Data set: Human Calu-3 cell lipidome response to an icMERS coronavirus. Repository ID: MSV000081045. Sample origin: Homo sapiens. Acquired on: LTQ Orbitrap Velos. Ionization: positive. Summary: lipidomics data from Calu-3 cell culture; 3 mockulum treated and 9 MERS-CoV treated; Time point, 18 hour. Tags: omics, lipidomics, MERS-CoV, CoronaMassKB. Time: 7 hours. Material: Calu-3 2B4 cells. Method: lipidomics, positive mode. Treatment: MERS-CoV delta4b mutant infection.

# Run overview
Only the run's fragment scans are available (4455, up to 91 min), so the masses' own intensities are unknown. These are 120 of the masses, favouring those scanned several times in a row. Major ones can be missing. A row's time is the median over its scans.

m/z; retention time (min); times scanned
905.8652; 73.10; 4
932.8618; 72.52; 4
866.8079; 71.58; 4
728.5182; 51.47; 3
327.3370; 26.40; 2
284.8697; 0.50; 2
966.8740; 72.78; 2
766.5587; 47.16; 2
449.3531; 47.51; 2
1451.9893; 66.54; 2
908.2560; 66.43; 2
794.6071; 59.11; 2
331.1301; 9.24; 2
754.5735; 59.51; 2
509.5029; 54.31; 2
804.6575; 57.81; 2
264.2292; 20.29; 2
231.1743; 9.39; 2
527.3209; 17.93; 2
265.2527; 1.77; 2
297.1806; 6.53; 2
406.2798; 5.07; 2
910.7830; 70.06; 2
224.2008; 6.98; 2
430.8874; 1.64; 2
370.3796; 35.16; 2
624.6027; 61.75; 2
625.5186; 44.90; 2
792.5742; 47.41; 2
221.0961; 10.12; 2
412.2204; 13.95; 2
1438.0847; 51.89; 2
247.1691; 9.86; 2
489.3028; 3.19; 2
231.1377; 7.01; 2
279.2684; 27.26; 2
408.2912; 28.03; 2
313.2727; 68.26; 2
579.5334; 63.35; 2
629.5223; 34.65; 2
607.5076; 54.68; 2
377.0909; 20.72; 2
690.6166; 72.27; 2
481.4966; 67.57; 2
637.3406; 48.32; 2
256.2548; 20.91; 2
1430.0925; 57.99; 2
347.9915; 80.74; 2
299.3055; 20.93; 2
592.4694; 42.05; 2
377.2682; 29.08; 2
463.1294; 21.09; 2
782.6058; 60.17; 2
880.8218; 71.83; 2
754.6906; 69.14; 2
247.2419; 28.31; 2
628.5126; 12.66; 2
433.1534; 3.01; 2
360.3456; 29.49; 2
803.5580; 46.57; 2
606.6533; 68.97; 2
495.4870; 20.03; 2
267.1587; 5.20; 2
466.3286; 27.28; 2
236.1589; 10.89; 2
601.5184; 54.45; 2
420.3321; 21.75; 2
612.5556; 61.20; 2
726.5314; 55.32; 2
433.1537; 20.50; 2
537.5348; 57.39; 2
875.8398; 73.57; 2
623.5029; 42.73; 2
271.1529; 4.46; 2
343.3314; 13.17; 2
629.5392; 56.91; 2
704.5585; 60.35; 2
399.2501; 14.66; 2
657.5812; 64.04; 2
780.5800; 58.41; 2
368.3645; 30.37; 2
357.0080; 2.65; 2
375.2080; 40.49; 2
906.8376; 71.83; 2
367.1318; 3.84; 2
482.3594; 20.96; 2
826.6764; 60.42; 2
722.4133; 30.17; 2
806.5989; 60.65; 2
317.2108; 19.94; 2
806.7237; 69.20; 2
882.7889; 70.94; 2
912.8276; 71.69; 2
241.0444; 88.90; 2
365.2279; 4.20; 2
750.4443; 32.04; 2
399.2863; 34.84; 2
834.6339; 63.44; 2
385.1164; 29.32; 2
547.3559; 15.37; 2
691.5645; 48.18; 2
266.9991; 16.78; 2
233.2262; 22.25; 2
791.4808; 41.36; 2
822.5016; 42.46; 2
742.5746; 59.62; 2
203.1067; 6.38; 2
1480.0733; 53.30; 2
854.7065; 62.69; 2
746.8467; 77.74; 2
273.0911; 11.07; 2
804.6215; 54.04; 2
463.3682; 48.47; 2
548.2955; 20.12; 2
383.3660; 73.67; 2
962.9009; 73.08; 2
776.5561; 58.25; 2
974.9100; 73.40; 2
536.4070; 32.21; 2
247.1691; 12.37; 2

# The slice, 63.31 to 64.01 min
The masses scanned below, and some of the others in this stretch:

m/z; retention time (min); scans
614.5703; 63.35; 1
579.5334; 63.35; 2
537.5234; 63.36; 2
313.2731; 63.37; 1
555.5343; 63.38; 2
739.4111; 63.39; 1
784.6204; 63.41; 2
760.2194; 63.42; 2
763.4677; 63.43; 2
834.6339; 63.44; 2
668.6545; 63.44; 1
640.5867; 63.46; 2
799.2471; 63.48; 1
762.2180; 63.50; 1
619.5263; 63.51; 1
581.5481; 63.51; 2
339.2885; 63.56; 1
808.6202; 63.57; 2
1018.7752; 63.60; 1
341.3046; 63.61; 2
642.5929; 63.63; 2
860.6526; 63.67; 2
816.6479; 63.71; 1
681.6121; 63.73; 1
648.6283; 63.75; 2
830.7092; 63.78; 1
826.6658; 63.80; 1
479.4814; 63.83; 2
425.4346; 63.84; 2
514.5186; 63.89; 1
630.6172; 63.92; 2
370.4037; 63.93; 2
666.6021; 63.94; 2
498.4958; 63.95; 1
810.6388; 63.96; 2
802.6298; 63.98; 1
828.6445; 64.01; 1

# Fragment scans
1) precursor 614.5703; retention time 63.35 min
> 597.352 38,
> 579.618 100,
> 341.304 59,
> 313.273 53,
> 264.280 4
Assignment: Best ion formula, uncertain: C37H76NO5+. Much of the strong signal is not assigned to this ion.

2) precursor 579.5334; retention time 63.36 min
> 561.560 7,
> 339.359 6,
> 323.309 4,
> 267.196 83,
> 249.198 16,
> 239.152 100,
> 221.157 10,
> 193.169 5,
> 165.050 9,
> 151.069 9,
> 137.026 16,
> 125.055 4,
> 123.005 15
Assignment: The ion is C37H71O4+. A better scan would help confirm this.

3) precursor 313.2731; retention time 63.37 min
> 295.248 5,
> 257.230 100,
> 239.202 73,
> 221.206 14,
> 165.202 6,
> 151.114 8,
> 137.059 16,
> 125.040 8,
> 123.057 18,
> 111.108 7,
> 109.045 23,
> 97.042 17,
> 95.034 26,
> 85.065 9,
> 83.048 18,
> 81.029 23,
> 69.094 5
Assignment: Best ion formula, uncertain: C19H37O3+. A better scan would help confirm this.

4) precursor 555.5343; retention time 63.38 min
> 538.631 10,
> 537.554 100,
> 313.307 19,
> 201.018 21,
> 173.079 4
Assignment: Best ion formula, uncertain: C35H71O4+. A better scan would help confirm this.

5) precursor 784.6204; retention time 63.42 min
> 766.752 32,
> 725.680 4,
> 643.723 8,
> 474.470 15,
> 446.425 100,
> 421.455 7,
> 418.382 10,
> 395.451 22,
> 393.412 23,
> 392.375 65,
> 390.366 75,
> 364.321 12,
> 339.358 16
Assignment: Tentatively the lipid PE 40:1 (C45H88NO8P, [M+H-H2O]+). Much of the strong signal is not assigned to this ion.

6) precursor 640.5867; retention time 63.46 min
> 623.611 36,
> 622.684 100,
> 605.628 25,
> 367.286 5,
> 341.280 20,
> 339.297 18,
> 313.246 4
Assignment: Best ion formula, uncertain: C39H78NO5+. A better scan would help confirm this. Much of the strong signal is not assigned to this ion.

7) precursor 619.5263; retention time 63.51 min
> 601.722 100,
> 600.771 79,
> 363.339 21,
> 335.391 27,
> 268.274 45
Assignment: Best ion formula, uncertain: C37H72NaO5+. A better scan would help confirm this.

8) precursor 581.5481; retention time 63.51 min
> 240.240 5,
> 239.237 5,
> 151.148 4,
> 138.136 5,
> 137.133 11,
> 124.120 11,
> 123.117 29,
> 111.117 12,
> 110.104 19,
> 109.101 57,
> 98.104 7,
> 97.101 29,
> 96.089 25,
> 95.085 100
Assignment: Candidate ion formulas, none certain: C37H73O4+ 0.42. Low-mass fragments fit 137.133 C10H17+, 123.117 C9H15+, 111.117 C8H15+, 109.101 C8H13+, 97.101 C7H13+, 95.085 C7H11+.

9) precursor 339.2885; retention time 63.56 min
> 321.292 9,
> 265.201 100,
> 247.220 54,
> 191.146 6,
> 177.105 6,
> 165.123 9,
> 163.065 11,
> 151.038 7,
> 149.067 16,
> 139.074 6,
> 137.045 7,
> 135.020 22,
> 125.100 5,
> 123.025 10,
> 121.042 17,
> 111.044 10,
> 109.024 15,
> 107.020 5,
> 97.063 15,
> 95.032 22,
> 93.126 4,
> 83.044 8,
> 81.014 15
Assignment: Best ion formula, uncertain: C21H39O3+. A better scan would help confirm this. Much of the strong signal is not assigned to this ion.

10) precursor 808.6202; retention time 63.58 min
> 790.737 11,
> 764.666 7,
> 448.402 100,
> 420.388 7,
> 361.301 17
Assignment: The ion is C47H87NO7P+. A better scan would help confirm this.

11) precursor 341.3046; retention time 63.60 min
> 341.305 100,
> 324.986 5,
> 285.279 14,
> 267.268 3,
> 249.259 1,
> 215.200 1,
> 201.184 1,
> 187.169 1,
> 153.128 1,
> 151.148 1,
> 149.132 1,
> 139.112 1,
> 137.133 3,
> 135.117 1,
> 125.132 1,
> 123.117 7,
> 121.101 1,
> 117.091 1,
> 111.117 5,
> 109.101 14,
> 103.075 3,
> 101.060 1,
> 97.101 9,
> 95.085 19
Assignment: Tentatively the lipid MG 18:0 (C21H42O4, [M+H-H2O]+).
Assigned peaks: 95.085 = C7H11+; 97.101 = C7H13+; 101.060 = C5H9O2+; 103.075 = C5H11O2+; 109.101 = C8H13+; 111.117 = C8H15+; 117.091 = C6H13O2+; 121.101 = C9H13+; 123.117 = C9H15+; 125.132 = C9H17+; 135.117 = C10H15+; 137.133 = C10H17+; 139.112 = C9H15O+; 149.132 = C11H17+; 151.148 = C11H19+; 153.128 = C10H17O+; 187.169 = C11H23O2+; 201.184 = C12H25O2+; 215.200 = C13H27O2+; 267.268 = C18H35O+; 285.279 = C18H37O2+; 341.305 = C21H41O3+ precursor

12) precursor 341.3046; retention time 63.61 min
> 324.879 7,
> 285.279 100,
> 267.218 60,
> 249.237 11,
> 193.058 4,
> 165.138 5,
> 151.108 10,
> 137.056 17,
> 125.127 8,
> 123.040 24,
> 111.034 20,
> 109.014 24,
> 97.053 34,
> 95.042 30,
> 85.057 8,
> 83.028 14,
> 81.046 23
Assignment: Best ion formula, uncertain: C21H41O3+.

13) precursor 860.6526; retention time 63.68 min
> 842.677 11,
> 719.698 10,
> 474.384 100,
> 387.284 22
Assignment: The ion is C51H91NO7P+. A better scan would help confirm this.

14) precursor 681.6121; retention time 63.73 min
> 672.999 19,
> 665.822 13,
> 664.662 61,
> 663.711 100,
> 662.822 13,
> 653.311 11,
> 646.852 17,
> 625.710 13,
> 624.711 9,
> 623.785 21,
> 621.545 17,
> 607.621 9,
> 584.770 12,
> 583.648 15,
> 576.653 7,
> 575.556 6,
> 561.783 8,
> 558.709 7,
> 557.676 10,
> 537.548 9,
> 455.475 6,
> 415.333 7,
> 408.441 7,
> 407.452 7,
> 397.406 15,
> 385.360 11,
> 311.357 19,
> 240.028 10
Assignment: Likely inorganic or metal-containing ion.

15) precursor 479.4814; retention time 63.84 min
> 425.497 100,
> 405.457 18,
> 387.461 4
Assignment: Best ion formula, uncertain: C32H63O2+. A better scan would help confirm this. Much of the strong signal is not assigned to this ion.

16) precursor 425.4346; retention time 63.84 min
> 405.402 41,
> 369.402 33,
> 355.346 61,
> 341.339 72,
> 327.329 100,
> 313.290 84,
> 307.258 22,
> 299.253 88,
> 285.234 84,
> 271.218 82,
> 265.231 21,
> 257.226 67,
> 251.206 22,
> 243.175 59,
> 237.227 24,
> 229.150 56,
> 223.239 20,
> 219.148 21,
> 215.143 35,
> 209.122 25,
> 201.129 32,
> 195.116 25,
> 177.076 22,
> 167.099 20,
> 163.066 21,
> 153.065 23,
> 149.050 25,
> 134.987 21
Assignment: Best ion formula, uncertain: C28H57O2+. Much of the strong signal is not assigned to this ion.

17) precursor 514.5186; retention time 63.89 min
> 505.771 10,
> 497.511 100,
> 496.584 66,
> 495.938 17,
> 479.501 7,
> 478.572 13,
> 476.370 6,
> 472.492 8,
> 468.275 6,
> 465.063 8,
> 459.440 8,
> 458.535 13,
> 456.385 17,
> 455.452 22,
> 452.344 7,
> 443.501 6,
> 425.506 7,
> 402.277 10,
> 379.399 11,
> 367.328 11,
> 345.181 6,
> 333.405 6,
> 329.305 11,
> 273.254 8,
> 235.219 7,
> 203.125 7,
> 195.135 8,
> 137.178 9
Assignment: Best ion formula, uncertain: C32H68NO3+. A better scan would help confirm this.

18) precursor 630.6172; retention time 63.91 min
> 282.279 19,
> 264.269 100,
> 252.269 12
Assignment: Tentatively the lipid Cer 42:2;O2 (C42H81NO3, [M+H-H2O]+).
Assigned peaks: 252.269 = C17H34N+; 264.269 = C18H34N+; 282.279 = C18H36NO+

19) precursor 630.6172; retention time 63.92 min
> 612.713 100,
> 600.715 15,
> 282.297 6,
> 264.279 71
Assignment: The ion is C42H80NO2+. A better scan would help confirm this. Much of the strong signal is not assigned to this ion.

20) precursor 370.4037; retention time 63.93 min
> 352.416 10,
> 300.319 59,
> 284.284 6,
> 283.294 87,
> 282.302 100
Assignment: The ion is C24H52NO+. A better scan would help confirm this. Much of the strong signal is not assigned to this ion.

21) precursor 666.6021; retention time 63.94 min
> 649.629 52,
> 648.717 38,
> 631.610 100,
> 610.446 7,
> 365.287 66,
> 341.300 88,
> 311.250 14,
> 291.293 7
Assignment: Best ion formula, uncertain: C41H80NO5+. Much of the strong signal is not assigned to this ion.

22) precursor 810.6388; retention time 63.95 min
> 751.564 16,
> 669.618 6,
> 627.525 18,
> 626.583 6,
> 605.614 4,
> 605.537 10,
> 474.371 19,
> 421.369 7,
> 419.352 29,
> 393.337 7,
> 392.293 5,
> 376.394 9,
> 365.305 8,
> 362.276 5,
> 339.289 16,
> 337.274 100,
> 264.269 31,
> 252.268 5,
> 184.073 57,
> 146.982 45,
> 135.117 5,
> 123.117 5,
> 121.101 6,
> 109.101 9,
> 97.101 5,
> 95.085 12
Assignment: Best ion formula, uncertain: C47H89NO7P+.
Assigned peaks: 95.085 = C7H11+; 97.101 = C7H13+; 109.101 = C8H13+; 121.101 = C9H13+; 123.117 = C9H15+; 135.117 = C10H15+; 184.073 = C5H15NO4P+; 252.268 = C17H34N+; 264.269 = C18H34N+; 337.274 = C21H37O3+; 339.289 = C21H39O3+; 365.305 = C23H41O3+; 376.394 = C26H50N+; 392.293 = C20H43NO4P+; 393.337 = C25H45O3+; 419.352 = C27H47O3+; 421.369 = C27H49O3+; 474.371 = C26H53NO4P+; 669.618 = C45H81O3+; 751.564 = C44H80O7P+

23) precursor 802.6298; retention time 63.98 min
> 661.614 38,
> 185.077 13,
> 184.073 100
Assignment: The ion is C45H89NO8P+.
Assigned peaks: 184.073 = C5H15NO4P+; 661.614 = C43H81O4+

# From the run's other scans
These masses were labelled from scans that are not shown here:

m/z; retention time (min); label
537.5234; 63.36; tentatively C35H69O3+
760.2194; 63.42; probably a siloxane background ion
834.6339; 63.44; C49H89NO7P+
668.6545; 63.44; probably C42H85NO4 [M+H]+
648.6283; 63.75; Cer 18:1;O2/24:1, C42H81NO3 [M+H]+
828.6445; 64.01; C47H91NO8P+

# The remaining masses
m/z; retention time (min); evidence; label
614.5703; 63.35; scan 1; tentatively C37H76NO5+ (the spectrum may be mixed)
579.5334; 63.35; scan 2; probably C37H71O4+
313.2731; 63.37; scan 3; tentatively C19H37O3+
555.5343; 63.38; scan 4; tentatively C35H71O4+
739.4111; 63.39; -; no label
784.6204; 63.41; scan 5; tentatively PE 40:1, C45H88NO8P [M+H-H2O]+ (the spectrum may be mixed)
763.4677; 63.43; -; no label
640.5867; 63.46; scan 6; tentatively C39H78NO5+ (the spectrum may be mixed)
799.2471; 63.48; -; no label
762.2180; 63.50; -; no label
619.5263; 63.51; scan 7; tentatively C37H72NaO5+
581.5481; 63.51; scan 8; no label
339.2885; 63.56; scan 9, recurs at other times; tentatively C21H39O3+ (the spectrum may be mixed) (perhaps background, or a peak's tail)
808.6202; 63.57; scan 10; probably C47H87NO7P+
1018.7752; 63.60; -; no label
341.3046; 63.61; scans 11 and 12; tentatively MG 18:0, C21H42O4 [M+H-H2O]+
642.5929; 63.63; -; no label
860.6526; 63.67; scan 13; probably C51H91NO7P+
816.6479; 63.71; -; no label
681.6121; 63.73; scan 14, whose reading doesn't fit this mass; no label
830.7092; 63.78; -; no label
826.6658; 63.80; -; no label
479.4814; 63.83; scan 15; tentatively C32H63O2+ (the spectrum may be mixed)
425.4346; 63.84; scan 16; tentatively C28H57O2+ (the spectrum may be mixed)
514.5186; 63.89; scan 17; tentatively C32H68NO3+
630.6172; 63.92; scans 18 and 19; tentatively Cer 42:2;O2, C42H81NO3 [M+H-H2O]+
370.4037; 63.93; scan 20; probably C24H52NO+ (the spectrum may be mixed)
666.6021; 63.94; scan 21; tentatively C41H80NO5+ (the spectrum may be mixed)
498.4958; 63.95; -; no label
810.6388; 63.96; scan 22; tentatively C47H89NO7P+
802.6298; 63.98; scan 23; C45H89NO8P+